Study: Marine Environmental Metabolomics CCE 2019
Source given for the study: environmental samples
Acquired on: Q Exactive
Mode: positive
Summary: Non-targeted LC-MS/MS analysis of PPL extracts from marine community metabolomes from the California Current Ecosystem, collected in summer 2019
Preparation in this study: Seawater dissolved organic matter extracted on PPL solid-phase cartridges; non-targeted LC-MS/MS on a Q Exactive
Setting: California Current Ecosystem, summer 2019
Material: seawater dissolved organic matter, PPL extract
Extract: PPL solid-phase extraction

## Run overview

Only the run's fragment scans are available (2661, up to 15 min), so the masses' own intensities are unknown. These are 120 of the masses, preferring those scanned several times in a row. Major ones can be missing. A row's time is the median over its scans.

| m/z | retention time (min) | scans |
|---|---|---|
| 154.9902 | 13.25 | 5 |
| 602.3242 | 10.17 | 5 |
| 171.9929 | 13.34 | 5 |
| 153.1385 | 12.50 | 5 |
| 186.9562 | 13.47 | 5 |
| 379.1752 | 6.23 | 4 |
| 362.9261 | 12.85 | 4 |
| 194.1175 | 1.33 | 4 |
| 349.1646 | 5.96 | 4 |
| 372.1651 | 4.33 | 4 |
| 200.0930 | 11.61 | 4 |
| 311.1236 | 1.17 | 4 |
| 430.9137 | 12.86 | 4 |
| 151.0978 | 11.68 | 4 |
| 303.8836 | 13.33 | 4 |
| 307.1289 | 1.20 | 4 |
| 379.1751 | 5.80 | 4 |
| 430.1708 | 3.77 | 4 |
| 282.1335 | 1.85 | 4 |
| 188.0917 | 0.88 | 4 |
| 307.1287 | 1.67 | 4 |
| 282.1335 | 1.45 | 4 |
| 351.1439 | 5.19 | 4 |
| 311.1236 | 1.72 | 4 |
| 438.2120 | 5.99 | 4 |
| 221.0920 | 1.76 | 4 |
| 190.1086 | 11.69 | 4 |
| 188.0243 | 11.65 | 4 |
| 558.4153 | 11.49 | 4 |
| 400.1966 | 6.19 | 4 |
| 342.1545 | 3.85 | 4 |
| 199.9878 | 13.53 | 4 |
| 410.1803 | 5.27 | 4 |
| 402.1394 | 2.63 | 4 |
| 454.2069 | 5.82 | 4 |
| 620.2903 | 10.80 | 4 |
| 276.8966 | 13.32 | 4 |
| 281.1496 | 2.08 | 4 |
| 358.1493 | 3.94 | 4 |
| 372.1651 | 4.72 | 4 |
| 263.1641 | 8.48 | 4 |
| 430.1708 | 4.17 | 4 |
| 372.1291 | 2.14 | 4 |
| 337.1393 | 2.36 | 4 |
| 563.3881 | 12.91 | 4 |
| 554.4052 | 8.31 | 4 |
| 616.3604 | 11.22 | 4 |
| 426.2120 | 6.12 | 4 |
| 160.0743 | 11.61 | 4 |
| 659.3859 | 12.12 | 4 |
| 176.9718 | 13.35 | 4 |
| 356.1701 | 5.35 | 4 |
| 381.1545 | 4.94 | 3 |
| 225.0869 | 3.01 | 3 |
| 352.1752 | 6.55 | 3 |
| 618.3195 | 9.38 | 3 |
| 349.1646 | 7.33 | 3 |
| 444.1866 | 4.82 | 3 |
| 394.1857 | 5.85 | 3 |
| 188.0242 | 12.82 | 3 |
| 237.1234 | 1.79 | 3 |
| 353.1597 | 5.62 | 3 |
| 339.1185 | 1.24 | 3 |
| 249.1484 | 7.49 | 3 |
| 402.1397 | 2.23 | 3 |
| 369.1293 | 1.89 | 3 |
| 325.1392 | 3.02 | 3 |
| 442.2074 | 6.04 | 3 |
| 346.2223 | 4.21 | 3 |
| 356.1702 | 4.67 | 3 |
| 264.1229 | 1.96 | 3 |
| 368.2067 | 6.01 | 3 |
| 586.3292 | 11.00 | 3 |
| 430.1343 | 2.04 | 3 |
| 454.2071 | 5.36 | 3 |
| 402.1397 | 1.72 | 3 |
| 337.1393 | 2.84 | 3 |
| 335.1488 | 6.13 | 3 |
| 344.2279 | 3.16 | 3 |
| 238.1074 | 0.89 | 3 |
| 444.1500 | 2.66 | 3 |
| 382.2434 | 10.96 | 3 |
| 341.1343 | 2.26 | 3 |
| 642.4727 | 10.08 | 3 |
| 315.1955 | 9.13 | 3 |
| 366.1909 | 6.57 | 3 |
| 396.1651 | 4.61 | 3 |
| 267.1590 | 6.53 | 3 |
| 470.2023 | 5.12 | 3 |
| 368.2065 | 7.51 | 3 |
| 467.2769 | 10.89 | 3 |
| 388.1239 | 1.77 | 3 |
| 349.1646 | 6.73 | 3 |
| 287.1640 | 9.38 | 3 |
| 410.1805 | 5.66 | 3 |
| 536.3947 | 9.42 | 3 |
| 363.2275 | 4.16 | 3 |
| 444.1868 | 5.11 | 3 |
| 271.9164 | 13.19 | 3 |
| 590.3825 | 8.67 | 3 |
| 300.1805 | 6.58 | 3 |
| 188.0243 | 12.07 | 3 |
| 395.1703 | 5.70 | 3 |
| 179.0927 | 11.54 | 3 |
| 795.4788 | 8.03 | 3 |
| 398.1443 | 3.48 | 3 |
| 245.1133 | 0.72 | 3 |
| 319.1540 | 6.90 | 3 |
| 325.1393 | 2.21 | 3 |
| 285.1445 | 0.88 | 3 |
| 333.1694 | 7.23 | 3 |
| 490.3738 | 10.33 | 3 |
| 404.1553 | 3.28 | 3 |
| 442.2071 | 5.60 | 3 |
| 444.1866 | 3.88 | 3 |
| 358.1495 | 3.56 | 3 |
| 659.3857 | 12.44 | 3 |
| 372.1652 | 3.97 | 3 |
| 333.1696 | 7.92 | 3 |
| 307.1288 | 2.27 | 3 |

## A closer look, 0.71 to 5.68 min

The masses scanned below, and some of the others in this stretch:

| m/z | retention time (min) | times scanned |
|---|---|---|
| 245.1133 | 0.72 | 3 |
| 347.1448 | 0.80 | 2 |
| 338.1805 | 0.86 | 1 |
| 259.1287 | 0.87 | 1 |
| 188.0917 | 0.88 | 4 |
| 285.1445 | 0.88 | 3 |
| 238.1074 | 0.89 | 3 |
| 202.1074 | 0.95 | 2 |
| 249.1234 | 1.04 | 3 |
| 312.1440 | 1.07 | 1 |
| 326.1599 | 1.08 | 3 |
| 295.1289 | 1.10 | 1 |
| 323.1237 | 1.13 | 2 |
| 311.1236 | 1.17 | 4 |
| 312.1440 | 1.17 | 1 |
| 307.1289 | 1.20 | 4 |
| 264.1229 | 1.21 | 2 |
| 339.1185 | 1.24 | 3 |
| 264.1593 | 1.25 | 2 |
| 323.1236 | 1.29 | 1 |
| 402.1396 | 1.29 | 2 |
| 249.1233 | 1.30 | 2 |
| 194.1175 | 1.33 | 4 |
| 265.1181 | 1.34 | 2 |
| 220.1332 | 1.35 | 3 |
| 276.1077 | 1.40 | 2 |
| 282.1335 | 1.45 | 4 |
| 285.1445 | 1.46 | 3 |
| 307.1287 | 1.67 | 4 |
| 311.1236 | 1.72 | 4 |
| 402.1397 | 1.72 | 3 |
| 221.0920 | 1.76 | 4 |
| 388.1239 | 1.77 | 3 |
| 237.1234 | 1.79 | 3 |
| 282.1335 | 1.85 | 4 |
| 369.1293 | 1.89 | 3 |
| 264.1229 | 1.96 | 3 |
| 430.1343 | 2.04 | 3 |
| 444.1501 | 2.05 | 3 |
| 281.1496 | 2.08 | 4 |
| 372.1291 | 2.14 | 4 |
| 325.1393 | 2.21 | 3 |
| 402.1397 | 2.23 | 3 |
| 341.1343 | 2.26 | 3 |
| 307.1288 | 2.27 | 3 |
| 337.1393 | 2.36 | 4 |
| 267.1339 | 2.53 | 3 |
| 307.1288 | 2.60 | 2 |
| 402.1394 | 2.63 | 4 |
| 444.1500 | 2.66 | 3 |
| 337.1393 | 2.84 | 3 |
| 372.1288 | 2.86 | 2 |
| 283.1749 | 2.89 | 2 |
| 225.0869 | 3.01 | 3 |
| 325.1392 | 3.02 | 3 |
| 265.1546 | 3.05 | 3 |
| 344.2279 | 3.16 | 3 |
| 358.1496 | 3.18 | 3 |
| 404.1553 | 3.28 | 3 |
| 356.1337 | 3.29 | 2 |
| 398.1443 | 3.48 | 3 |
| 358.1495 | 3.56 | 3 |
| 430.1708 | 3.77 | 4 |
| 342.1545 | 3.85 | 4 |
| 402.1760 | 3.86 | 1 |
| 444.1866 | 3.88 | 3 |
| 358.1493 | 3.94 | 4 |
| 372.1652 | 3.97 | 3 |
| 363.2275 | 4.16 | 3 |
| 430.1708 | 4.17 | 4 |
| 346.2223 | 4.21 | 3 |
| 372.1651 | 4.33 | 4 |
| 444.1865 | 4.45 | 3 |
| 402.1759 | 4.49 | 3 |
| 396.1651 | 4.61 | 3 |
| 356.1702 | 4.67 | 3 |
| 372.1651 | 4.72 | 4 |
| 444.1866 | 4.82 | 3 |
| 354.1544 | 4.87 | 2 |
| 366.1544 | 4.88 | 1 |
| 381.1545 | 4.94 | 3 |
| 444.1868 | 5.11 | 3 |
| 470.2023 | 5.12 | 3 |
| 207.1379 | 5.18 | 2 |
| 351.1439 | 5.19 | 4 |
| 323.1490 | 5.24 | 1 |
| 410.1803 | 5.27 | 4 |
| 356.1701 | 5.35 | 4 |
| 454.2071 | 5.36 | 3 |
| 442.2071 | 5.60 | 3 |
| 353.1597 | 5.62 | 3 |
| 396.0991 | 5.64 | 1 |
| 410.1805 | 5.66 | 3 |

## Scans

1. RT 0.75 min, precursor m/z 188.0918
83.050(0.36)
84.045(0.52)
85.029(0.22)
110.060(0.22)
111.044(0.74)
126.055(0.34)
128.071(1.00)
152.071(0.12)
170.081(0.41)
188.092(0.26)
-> Ion formula C8H14NO4+; adduct and structure open. Likely class: Organooxygen compounds.
Peak assignments: m/z 188.092 C8H14NO4+ precursor; m/z 170.081 C8H12NO3+ (H2O lost); m/z 152.071 C8H10NO2+ (2 H2O lost); m/z 128.071 C6H10NO2+ (C2H4O2 lost); m/z 126.055 C6H8NO2+ (C2H6O2 lost); m/z 111.044 C6H7O2+ (C2H7NO2 lost); m/z 110.060 C6H8NO+ (C2H6O3 lost); m/z 85.029 C4H5O2+ (C4H9NO2 lost); m/z 84.045 C4H6NO+ (C4H8O3 lost); m/z 83.050 C5H7O+ (C3H7NO3 lost)

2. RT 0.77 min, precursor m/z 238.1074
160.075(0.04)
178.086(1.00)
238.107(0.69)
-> C12H16NO4+; most likely C12H15NO4 as [M+H]+. No structure assigned.
Peak assignments: m/z 238.107 C12H16NO4+ precursor; m/z 178.086 C10H12NO2+ (C2H4O2 lost); m/z 160.075 C10H10NO+ (C2H6O3 lost)

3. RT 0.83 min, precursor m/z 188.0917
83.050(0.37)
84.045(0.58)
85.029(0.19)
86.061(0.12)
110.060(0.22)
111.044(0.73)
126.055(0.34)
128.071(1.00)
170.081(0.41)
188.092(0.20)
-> Ion formula C8H14NO4+; adduct and structure open.
Peak assignments: m/z 188.092 C8H14NO4+ precursor; m/z 170.081 C8H12NO3+ (H2O lost); m/z 128.071 C6H10NO2+ (C2H4O2 lost); m/z 126.055 C6H8NO2+ (C2H6O2 lost); m/z 111.044 C6H7O2+ (C2H7NO2 lost); m/z 110.060 C6H8NO+ (C2H6O3 lost); m/z 86.061 C4H8NO+ (C4H6O3 lost); m/z 85.029 C4H5O2+ (C4H9NO2 lost); m/z 84.045 C4H6NO+ (C4H8O3 lost); m/z 83.050 C5H7O+ (C3H7NO3 lost)

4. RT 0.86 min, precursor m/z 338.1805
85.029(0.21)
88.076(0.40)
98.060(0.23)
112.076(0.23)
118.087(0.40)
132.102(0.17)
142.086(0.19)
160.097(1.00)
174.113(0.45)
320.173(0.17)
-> Ion formula C14H28NO8+; adduct and structure open.
Peak assignments: m/z 174.113 C8H16NO3+ (C6H12O5 lost); m/z 160.097 C7H14NO3+ (C7H14O5 lost); m/z 142.086 C7H12NO2+ (C7H16O6 lost); m/z 132.102 C6H14NO2+; m/z 118.087 C5H12NO2+; m/z 112.076 C6H10NO+; m/z 98.060 C5H8NO+; m/z 88.076 C4H10NO+; m/z 85.029 C4H5O2+

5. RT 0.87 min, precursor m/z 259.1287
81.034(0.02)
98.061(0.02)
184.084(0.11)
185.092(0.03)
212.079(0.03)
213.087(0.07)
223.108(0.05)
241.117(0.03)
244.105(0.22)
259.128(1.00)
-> C11H19N2O5+; most likely C11H18N2O5 as [M+H]+. No structure assigned.
Peak assignments: m/z 259.128 C11H19N2O5+ precursor; m/z 244.105 C10H16N2O5+•; m/z 223.108 C11H15N2O3+ (2 H2O lost); m/z 213.087 C9H13N2O4+ (C2H6O lost); m/z 212.079 C9H12N2O4+•; m/z 185.092 C8H13N2O3+ (C3H6O2 lost); m/z 184.084 C8H12N2O3+•; m/z 98.061 C5H8NO+ (C6H11NO4 lost); m/z 81.034 C5H5O+ (C6H14N2O4 lost)
Candidates for C11H18N2O5 [M+H]+, with the chance of each: aplysiapalythine C, CN=C1CC(O)(CO)CC(NCC(=O)O)=C1OC, p=0.29; COC1=C(NC=C(O)CO)CC(O)(CO)CC1=N (in silico), p=0.06; not listed, p=0.65

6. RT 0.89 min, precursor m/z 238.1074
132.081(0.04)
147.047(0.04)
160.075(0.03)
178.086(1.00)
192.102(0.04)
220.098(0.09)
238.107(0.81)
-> C12H16NO4+; most likely C12H15NO4 as [M+H]+. No structure assigned.
Peak assignments: m/z 238.107 C12H16NO4+ precursor; m/z 220.098 C12H14NO3+ (H2O lost); m/z 192.102 C11H14NO2+ (CH2O2 lost); m/z 178.086 C10H12NO2+ (C2H4O2 lost)

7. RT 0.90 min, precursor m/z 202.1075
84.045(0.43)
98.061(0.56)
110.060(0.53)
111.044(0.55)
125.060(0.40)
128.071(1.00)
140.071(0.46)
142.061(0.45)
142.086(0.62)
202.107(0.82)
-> Ion formula C9H16NO4+; adduct and structure open.
Peak assignments: m/z 202.107 C9H16NO4+ precursor; m/z 142.086 C7H12NO2+ (C2H4O2 lost); m/z 140.071 C7H10NO2+ (C2H6O2 lost); m/z 128.071 C6H10NO2+ (C3H6O2 lost); m/z 125.060 C7H9O2+ (C2H7NO2 lost); m/z 111.044 C6H7O2+ (C3H9NO2 lost); m/z 110.060 C6H8NO+ (C3H8O3 lost); m/z 98.061 C5H8NO+ (C4H8O3 lost); m/z 84.045 C4H6NO+ (C5H10O3 lost)

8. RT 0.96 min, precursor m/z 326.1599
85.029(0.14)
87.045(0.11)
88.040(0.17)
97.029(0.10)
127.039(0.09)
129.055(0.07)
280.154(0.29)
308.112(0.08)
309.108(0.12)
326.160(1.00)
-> Ion formula C16H24NO6+; adduct and structure open.
Peak assignments: m/z 326.160 C16H24NO6+ precursor; m/z 280.154 C15H22NO4+ (CH2O2 lost); m/z 129.055 C6H9O3+ (C10H15NO3 lost); m/z 127.039 C6H7O3+ (C10H17NO3 lost); m/z 97.029 C5H5O2+; m/z 88.040 C3H6NO2+; m/z 87.045 C4H7O2+; m/z 85.029 C4H5O2+

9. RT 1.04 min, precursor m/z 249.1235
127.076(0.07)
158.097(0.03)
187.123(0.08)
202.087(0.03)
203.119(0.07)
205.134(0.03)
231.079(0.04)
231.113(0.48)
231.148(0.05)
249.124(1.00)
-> Ion formula C13H17N2O3+; adduct and structure open.
Peak assignments: m/z 249.124 C13H17N2O3+ precursor; m/z 231.113 C13H15N2O2+ (H2O lost); m/z 205.134 C12H17N2O+ (CO2 lost); m/z 203.119 C12H15N2O+ (CH2O2 lost); m/z 202.087 C12H12NO2+ (CH5NO lost); m/z 187.123 C12H15N2+ (CH2O3 lost); m/z 158.097 C11H12N+ (C2H5NO3 lost); m/z 127.076 C7H11O2+ (C6H6N2O lost)

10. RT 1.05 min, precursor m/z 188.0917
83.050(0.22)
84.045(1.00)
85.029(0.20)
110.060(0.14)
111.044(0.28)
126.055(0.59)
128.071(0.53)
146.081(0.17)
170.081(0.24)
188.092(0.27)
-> Ion formula C8H14NO4+; adduct and structure open. Likely class: Organooxygen compounds.
Peak assignments: m/z 188.092 C8H14NO4+ precursor; m/z 170.081 C8H12NO3+ (H2O lost); m/z 146.081 C6H12NO3+ (C2H2O lost); m/z 128.071 C6H10NO2+ (C2H4O2 lost); m/z 126.055 C6H8NO2+ (C2H6O2 lost); m/z 111.044 C6H7O2+ (C2H7NO2 lost); m/z 110.060 C6H8NO+ (C2H6O3 lost); m/z 85.029 C4H5O2+ (C4H9NO2 lost); m/z 84.045 C4H6NO+ (C4H8O3 lost); m/z 83.050 C5H7O+ (C3H7NO3 lost)

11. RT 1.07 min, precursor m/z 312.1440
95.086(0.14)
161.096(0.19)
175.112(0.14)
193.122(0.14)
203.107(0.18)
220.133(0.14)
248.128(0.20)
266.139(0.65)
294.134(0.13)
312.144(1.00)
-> C15H22NO6+; most likely C15H21NO6 as [M+H]+. No structure assigned. Likely class: Carboxylic acids and derivatives.
Peak assignments: m/z 312.144 C15H22NO6+ precursor; m/z 294.134 C15H20NO5+ (H2O lost); m/z 266.139 C14H20NO4+ (CH2O2 lost); m/z 248.128 C14H18NO3+ (CH2O2 + H2O lost); m/z 220.133 C13H18NO2+ (C2H4O4 lost); m/z 203.107 C13H15O2+ (C2H7NO4 lost); m/z 193.122 C12H17O2+ (C3H5NO4 lost); m/z 175.112 C12H15O+ (C3H7NO5 lost); m/z 161.096 C11H13O+ (C4H9NO5 lost); m/z 95.086 C7H11+
Candidates for C15H21NO6 [M+H]+, with the chance of each: Domoic acid, CC(=CC=CC(C)C(=O)O)C1CNC(C(=O)O)C1CC(=O)O, p=0.28; not listed, p=0.72

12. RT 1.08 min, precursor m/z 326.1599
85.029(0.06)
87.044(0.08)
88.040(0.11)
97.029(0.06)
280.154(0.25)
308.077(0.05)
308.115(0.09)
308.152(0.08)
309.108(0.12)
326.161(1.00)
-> Ion formula C16H24NO6+; adduct and structure open.
Peak assignments: m/z 326.161 C16H24NO6+ precursor; m/z 280.154 C15H22NO4+ (CH2O2 lost); m/z 97.029 C5H5O2+; m/z 88.040 C3H6NO2+; m/z 87.044 C4H7O2+; m/z 85.029 C4H5O2+

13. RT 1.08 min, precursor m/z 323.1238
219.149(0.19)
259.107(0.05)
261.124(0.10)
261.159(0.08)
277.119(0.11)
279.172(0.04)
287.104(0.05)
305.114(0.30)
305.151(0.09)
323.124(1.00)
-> Tentative composition C15H19N2O6+.
Peak assignments: m/z 323.124 C15H19N2O6+ precursor; m/z 305.114 C15H17N2O5+ (H2O lost); m/z 287.104 C15H15N2O4+ (2 H2O lost); m/z 277.119 C14H17N2O4+ (CH2O2 lost); m/z 261.124 C14H17N2O3+ (CH2O3 lost)

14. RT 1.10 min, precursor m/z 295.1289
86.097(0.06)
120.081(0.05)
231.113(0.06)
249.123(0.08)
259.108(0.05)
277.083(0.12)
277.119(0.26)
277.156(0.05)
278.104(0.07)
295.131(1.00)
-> Ion formula C14H19N2O5+; adduct and structure open.
Peak assignments: m/z 295.131 C14H19N2O5+ precursor; m/z 278.104 C14H16NO5+ (NH3 lost); m/z 277.119 C14H17N2O4+ (H2O lost); m/z 259.108 C14H15N2O3+ (2 H2O lost); m/z 231.113 C13H15N2O2+ (CH2O2 + H2O lost); m/z 120.081 C8H10N+ (C6H9NO5 lost); m/z 86.097 C5H12N+

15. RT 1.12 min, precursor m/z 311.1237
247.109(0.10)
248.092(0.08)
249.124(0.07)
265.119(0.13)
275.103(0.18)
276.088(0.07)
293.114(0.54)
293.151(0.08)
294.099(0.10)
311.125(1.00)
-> C14H19N2O6+; most likely C14H18N2O6 as [M+H]+. No structure assigned.
Peak assignments: m/z 311.125 C14H19N2O6+ precursor; m/z 294.099 C14H16NO6+ (NH3 lost); m/z 293.114 C14H17N2O5+ (H2O lost); m/z 276.088 C14H14NO5+ (H2O + NH3 lost); m/z 275.103 C14H15N2O4+ (2 H2O lost); m/z 265.119 C13H17N2O4+ (CH2O2 lost); m/z 249.124 C13H17N2O3+ (CH2O3 lost); m/z 248.092 C13H14NO4+ (CH5NO2 lost); m/z 247.109 C13H15N2O3+ (CH2O2 + H2O lost)

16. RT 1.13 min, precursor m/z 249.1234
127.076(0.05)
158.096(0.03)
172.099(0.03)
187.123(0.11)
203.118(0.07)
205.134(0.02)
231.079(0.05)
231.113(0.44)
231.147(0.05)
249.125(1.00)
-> Ion formula C13H17N2O3+; adduct and structure open.
Peak assignments: m/z 249.125 C13H17N2O3+ precursor; m/z 231.113 C13H15N2O2+ (H2O lost); m/z 205.134 C12H17N2O+ (CO2 lost); m/z 203.118 C12H15N2O+ (CH2O2 lost); m/z 187.123 C12H15N2+ (CH2O3 lost); m/z 158.096 C11H12N+ (C2H5NO3 lost); m/z 127.076 C7H11O2+ (C6H6N2O lost)

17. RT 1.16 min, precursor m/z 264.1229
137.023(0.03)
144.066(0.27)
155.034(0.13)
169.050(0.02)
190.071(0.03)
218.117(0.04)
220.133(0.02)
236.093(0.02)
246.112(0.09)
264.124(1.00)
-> Ion formula C14H18NO4+; adduct and structure open.
Peak assignments: m/z 264.124 C14H18NO4+ precursor; m/z 236.093 C12H14NO4+ (C2H4 lost); m/z 220.133 C13H18NO2+ (CO2 lost); m/z 169.050 C8H9O4+ (C6H9N lost); m/z 155.034 C7H7O4+ (C7H11N lost); m/z 144.066 C6H10NO3+ (C8H8O lost); m/z 137.023 C7H5O3+ (C7H13NO lost)

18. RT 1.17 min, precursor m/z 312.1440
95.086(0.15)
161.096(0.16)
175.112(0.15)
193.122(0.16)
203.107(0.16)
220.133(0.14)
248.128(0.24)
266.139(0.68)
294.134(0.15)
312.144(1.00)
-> C15H22NO6+; most likely C15H21NO6 as [M+H]+. No structure assigned.
Peak assignments: m/z 312.144 C15H22NO6+ precursor; m/z 294.134 C15H20NO5+ (H2O lost); m/z 266.139 C14H20NO4+ (CH2O2 lost); m/z 248.128 C14H18NO3+ (CH2O2 + H2O lost); m/z 220.133 C13H18NO2+ (C2H4O4 lost); m/z 203.107 C13H15O2+ (C2H7NO4 lost); m/z 193.122 C12H17O2+ (C3H5NO4 lost); m/z 175.112 C12H15O+ (C3H7NO5 lost); m/z 161.096 C11H13O+ (C4H9NO5 lost); m/z 95.086 C7H11+
Candidates for C15H21NO6 [M+H]+, with the chance of each: Domoic acid, CC(=CC=CC(C)C(=O)O)C1CNC(C(=O)O)C1CC(=O)O, p=0.28; not listed, p=0.72

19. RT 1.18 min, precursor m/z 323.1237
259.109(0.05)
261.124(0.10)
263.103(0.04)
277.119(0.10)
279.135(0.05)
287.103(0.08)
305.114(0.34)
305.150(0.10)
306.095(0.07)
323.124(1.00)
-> Ion formula C15H19N2O6+; adduct and structure open.
Peak assignments: m/z 323.124 C15H19N2O6+ precursor; m/z 305.114 C15H17N2O5+ (H2O lost); m/z 287.103 C15H15N2O4+ (2 H2O lost); m/z 279.135 C14H19N2O4+ (CO2 lost); m/z 277.119 C14H17N2O4+ (CH2O2 lost); m/z 263.103 C13H15N2O4+ (C2H4O2 lost); m/z 261.124 C14H17N2O3+ (CH2O3 lost); m/z 259.109 C14H15N2O3+ (CH2O2 + H2O lost)

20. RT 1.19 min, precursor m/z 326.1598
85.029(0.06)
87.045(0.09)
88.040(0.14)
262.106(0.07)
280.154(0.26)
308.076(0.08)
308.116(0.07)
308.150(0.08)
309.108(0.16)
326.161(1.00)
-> Ion formula C16H24NO6+; adduct and structure open.
Peak assignments: m/z 326.161 C16H24NO6+ precursor; m/z 308.150 C16H22NO5+ (H2O lost); m/z 280.154 C15H22NO4+ (CH2O2 lost); m/z 88.040 C3H6NO2+; m/z 87.045 C4H7O2+; m/z 85.029 C4H5O2+

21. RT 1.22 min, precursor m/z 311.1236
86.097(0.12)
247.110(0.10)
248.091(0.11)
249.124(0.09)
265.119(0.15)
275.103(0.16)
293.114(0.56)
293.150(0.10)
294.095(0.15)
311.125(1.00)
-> C14H19N2O6+; most likely C14H18N2O6 as [M+H]+. No structure assigned.
Peak assignments: m/z 311.125 C14H19N2O6+ precursor; m/z 293.114 C14H17N2O5+ (H2O lost); m/z 275.103 C14H15N2O4+ (2 H2O lost); m/z 265.119 C13H17N2O4+ (CH2O2 lost); m/z 249.124 C13H17N2O3+ (CH2O3 lost); m/z 86.097 C5H12N+

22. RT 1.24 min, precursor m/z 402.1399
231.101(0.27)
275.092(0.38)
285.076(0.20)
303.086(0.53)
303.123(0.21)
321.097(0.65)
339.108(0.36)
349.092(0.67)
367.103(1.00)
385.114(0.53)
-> C17H24NO10+; most likely C17H20O10 as [M+NH4]+. No structure assigned.
Peak assignments: m/z 385.114 C17H21O10+ (NH3 lost); m/z 367.103 C17H19O9+ (H2O + NH3 lost); m/z 349.092 C17H17O8+ (2 H2O + NH3 lost); m/z 339.108 C16H19O8+ (CH5NO2 lost); m/z 321.097 C16H17O7+; m/z 303.086 C16H15O6+; m/z 285.076 C16H13O5+; m/z 275.092 C15H15O5+; m/z 231.101 C14H15O3+ (C3H9NO7 lost)

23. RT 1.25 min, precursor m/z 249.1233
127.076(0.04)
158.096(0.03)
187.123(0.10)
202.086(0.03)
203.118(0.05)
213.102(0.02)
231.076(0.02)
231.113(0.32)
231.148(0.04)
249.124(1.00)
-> Ion formula C13H17N2O3+; adduct and structure open.
Peak assignments: m/z 249.124 C13H17N2O3+ precursor; m/z 231.113 C13H15N2O2+ (H2O lost); m/z 213.102 C13H13N2O+ (2 H2O lost); m/z 203.118 C12H15N2O+ (CH2O2 lost); m/z 202.086 C12H12NO2+ (CH5NO lost); m/z 187.123 C12H15N2+ (CH2O3 lost); m/z 158.096 C11H12N+ (C2H5NO3 lost); m/z 127.076 C7H11O2+ (C6H6N2O lost)

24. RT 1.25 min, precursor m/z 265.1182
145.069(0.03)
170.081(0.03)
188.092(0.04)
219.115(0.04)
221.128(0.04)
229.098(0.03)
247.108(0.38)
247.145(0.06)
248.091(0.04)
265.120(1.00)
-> Ion formula C13H17N2O4+; adduct and structure open.
Peak assignments: m/z 265.120 C13H17N2O4+ precursor; m/z 247.108 C13H15N2O3+ (H2O lost); m/z 229.098 C13H13N2O2+ (2 H2O lost); m/z 221.128 C12H17N2O2+ (CO2 lost); m/z 188.092 C8H14NO4+ (C5H3N lost); m/z 170.081 C8H12NO3+ (C5H5NO lost)

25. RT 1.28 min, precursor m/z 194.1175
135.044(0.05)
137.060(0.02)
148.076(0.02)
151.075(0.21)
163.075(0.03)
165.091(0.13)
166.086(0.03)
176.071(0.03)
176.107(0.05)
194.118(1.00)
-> C11H16NO2+; most likely C11H15NO2 as [M+H]+. No structure assigned. Likely class: Tetrahydroisoquinolines.
Peak assignments: m/z 194.118 C11H16NO2+ precursor; m/z 176.107 C11H14NO+ (H2O lost); m/z 166.086 C9H12NO2+ (C2H4 lost); m/z 165.091 C10H13O2+ (CH3N lost); m/z 163.075 C10H11O2+ (CH5N lost); m/z 151.075 C9H11O2+ (C2H5N lost); m/z 148.076 C9H10NO+ (C2H6O lost); m/z 137.060 C8H9O2+ (C3H7N lost); m/z 135.044 C8H7O2+ (C3H9N lost)
Candidates for C11H15NO2 [M+H]+, with the chance of each: 7-methoxy-2-methyl-3,4-dihydro-1H-isoquinolin-6-ol, COc1cc2c(cc1O)CCN(C)C2, p=0.23; Corypalline, COc1cc2c(cc1O)CN(C)CC2, p=0.15; 5-methoxy-2-methyl-3,4-dihydro-1H-isoquinolin-7-ol, COc1cc(O)cc2c1CCN(C)C2, p=0.06; n-methylsalsolinol, CC1c2cc(O)c(O)cc2CCN1C, p=0.04; not listed, p=0.52

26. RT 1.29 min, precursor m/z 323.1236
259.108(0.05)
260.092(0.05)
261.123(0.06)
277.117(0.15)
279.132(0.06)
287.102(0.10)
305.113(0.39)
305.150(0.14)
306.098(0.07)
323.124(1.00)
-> Ion formula C15H19N2O6+; adduct and structure open.
Peak assignments: m/z 323.124 C15H19N2O6+ precursor; m/z 306.098 C15H16NO6+ (NH3 lost); m/z 305.113 C15H17N2O5+ (H2O lost); m/z 261.123 C14H17N2O3+ (CH2O3 lost); m/z 260.092 C14H14NO4+ (CH5NO2 lost); m/z 259.108 C14H15N2O3+ (CH2O2 + H2O lost)

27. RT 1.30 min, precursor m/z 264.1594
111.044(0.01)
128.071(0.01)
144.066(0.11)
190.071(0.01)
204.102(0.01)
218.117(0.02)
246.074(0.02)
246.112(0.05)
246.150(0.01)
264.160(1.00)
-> Ion formula C15H22NO3+; adduct and structure open.
Peak assignments: m/z 264.160 C15H22NO3+ precursor; m/z 246.150 C15H20NO2+ (H2O lost); m/z 204.102 C12H14NO2+ (C3H8O lost); m/z 144.066 C6H10NO3+ (C9H12 lost); m/z 128.071 C6H10NO2+ (C9H12O lost); m/z 111.044 C6H7O2+ (C9H15NO lost)

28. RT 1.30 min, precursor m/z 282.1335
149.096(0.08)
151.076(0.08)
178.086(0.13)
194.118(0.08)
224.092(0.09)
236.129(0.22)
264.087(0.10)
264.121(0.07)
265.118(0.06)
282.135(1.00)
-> C14H20NO5+; most likely C14H19NO5 as [M+H]+. No structure assigned.
Peak assignments: m/z 282.135 C14H20NO5+ precursor; m/z 236.129 C13H18NO3+ (CH2O2 lost); m/z 224.092 C11H14NO4+ (C3H6O lost); m/z 194.118 C11H16NO2+ (C3H4O3 lost); m/z 178.086 C10H12NO2+ (C4H8O3 lost); m/z 151.076 C9H11O2+ (C5H9NO3 lost); m/z 149.096 C10H13O+ (C4H7NO4 lost)
Candidates for C14H19NO5 [M+H]+, with the chance of each: CC(=O)C=CC=C(C)C1CNC(C(=O)O)C1CC(=O)O (in silico), p=0.22; not listed, p=0.78

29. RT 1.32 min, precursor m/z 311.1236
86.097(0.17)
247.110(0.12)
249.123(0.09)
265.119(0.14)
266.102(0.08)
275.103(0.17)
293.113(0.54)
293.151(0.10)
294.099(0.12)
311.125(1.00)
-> C14H19N2O6+; most likely C14H18N2O6 as [M+H]+. No structure assigned. Likely class: Carboxylic acids and derivatives.
Peak assignments: m/z 311.125 C14H19N2O6+ precursor; m/z 294.099 C14H16NO6+ (NH3 lost); m/z 293.113 C14H17N2O5+ (H2O lost); m/z 275.103 C14H15N2O4+ (2 H2O lost); m/z 265.119 C13H17N2O4+ (CH2O2 lost); m/z 249.123 C13H17N2O3+ (CH2O3 lost); m/z 86.097 C5H12N+

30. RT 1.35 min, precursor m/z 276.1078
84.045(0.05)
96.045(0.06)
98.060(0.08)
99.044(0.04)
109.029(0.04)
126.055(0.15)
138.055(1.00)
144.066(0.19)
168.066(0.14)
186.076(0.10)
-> Ion formula C11H18NO7+; adduct and structure open. Likely class: Organooxygen compounds.
Peak assignments: m/z 186.076 C8H12NO4+ (C3H6O3 lost); m/z 168.066 C8H10NO3+ (C3H8O4 lost); m/z 144.066 C6H10NO3+ (C5H8O4 lost); m/z 138.055 C7H8NO2+ (C4H10O5 lost); m/z 126.055 C6H8NO2+ (C5H10O5 lost); m/z 109.029 C6H5O2+ (C5H13NO5 lost); m/z 98.060 C5H8NO+ (C6H10O6 lost); m/z 96.045 C5H6NO+ (C6H12O6 lost); m/z 84.045 C4H6NO+ (C7H12O6 lost)

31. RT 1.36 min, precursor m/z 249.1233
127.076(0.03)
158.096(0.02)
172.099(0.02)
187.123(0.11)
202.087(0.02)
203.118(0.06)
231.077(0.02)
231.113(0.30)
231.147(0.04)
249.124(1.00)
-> Ion formula C13H17N2O3+; adduct and structure open.
Peak assignments: m/z 249.124 C13H17N2O3+ precursor; m/z 231.113 C13H15N2O2+ (H2O lost); m/z 203.118 C12H15N2O+ (CH2O2 lost); m/z 202.087 C12H12NO2+ (CH5NO lost); m/z 187.123 C12H15N2+ (CH2O3 lost); m/z 158.096 C11H12N+ (C2H5NO3 lost); m/z 127.076 C7H11O2+ (C6H6N2O lost)

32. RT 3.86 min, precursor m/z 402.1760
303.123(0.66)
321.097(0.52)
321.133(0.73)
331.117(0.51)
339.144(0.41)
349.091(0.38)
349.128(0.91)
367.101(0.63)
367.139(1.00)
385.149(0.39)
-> C18H28NO9+; most likely C18H24O9 as [M+NH4]+. No structure assigned.

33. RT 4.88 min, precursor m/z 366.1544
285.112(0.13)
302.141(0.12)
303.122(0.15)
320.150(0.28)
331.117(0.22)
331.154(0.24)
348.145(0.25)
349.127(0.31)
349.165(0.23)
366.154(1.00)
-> Losses from the precursor: H2O to 348.145, CH2O2 to 320.150.

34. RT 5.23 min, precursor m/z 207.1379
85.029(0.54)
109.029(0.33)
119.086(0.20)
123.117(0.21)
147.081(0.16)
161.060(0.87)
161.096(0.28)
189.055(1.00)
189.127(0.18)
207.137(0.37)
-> Ion formula C13H19O2+; adduct and structure open.
Peak assignments: m/z 207.137 C13H19O2+ precursor; m/z 189.127 C13H17O+ (H2O lost); m/z 161.096 C11H13O+ (C2H6O lost); m/z 147.081 C10H11O+ (C3H8O lost); m/z 123.117 C9H15+ (C4H4O2 lost); m/z 119.086 C9H11+ (C4H8O2 lost); m/z 109.029 C6H5O2+ (C7H14 lost); m/z 85.029 C4H5O2+ (C9H14 lost)

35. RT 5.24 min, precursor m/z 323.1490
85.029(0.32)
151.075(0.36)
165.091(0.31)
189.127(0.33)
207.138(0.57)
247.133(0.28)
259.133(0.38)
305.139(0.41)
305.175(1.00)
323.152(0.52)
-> Losses from the precursor: H2O to 305.139, CH2O2 + H2O to 259.133. Fragments with one fitting formula: 85.029 C4H5O2+.

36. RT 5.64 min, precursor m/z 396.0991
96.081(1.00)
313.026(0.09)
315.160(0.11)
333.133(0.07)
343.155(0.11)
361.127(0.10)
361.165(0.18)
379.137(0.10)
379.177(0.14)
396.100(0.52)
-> Fragments with one fitting formula: 96.081 C6H10N+. Tentative formulas, best first: C21H19NO5P+ 0.10.

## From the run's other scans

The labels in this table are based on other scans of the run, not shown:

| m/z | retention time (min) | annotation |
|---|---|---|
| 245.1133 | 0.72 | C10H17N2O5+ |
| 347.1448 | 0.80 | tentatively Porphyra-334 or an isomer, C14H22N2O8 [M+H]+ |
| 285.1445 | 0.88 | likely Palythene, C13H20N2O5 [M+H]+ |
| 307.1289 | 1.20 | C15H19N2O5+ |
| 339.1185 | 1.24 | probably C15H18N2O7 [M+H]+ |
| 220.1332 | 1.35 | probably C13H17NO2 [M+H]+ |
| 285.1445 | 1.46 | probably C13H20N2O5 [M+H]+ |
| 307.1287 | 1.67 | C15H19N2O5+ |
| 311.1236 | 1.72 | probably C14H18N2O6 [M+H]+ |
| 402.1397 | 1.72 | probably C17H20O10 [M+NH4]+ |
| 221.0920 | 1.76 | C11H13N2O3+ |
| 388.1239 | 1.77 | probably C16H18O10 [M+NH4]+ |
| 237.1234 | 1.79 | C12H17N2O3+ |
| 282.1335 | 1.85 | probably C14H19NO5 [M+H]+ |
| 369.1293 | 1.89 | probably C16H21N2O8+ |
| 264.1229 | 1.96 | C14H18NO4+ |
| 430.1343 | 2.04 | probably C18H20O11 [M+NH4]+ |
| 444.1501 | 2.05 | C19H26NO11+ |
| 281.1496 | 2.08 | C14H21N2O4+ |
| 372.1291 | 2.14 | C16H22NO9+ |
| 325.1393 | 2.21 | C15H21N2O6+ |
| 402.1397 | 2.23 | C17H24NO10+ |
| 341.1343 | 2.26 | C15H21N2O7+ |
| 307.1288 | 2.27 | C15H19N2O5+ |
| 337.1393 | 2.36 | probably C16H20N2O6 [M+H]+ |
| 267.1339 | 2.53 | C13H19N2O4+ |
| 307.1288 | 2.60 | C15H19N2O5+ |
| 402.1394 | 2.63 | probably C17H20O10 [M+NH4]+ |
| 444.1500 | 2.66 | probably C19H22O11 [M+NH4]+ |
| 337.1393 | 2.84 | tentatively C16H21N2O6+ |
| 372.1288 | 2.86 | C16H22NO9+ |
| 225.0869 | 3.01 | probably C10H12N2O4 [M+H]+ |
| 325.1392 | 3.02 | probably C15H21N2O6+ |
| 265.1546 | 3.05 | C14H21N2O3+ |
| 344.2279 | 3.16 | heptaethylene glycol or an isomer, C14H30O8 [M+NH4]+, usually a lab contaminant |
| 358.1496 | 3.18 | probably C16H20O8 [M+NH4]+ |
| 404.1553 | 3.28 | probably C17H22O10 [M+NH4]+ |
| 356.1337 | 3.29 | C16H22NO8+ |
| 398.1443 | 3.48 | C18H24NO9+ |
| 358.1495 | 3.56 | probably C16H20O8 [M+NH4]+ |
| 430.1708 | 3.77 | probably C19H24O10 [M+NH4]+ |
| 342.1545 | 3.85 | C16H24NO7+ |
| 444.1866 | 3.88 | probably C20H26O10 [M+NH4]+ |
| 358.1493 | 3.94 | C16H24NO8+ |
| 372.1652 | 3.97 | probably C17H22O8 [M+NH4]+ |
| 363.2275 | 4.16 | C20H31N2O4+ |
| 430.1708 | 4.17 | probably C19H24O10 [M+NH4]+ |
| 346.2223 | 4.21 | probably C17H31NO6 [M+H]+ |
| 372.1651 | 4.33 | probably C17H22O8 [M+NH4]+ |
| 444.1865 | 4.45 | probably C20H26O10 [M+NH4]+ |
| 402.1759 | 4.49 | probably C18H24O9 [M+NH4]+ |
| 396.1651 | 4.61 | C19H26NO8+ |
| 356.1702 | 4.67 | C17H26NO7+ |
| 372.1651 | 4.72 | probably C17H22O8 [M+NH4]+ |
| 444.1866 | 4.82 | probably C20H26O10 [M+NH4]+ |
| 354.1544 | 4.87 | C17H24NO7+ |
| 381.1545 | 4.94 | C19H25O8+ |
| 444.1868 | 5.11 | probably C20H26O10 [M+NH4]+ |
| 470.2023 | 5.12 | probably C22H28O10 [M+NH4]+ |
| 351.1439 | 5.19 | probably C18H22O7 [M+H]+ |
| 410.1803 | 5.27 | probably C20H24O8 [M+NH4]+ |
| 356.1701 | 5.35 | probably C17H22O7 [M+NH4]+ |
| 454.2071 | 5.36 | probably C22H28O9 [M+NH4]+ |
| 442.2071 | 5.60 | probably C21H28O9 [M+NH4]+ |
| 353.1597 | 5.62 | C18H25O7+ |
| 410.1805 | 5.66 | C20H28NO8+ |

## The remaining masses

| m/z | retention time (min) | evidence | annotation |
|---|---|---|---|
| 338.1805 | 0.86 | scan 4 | C14H28NO8+ |
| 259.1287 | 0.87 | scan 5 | probably C11H18N2O5 [M+H]+ |
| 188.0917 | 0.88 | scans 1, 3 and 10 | C8H14NO4+ |
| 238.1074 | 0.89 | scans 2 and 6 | probably C12H15NO4 [M+H]+ |
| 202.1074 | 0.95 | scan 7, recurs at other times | C9H16NO4+ (perhaps background, or a peak's tail) |
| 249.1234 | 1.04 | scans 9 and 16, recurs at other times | C13H17N2O3+ (perhaps background, or a peak's tail) |
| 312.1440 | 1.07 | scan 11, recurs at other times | probably C15H21NO6 [M+H]+ (perhaps background, or a peak's tail) |
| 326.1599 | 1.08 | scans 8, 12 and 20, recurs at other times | C16H24NO6+ (perhaps background, or a peak's tail) |
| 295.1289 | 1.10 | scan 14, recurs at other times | C14H19N2O5+ (perhaps background, or a peak's tail) |
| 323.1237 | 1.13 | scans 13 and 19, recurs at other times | tentatively C15H19N2O6+ (perhaps background, or a peak's tail) |
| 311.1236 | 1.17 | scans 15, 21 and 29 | probably C14H18N2O6 [M+H]+ |
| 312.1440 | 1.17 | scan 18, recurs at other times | probably C15H21NO6 [M+H]+ (perhaps background, or a peak's tail) |
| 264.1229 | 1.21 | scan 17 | C14H18NO4+ |
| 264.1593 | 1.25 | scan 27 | C15H22NO3+ |
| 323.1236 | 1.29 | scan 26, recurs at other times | C15H19N2O6+ (perhaps background, or a peak's tail) |
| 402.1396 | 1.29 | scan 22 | probably C17H20O10 [M+NH4]+ |
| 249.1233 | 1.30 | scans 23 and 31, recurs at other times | C13H17N2O3+ (perhaps background, or a peak's tail) |
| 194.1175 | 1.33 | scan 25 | probably C11H15NO2 [M+H]+ |
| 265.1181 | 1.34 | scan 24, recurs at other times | C13H17N2O4+ (perhaps background, or a peak's tail) |
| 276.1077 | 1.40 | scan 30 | C11H18NO7+ |
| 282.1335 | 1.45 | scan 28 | probably C14H19NO5 [M+H]+ |
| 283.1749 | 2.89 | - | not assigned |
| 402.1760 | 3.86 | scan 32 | probably C18H24O9 [M+NH4]+ |
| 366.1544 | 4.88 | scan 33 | not assigned |
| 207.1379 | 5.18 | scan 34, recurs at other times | C13H19O2+ (perhaps background, or a peak's tail) |
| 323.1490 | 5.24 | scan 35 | not assigned |
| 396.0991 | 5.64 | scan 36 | not assigned |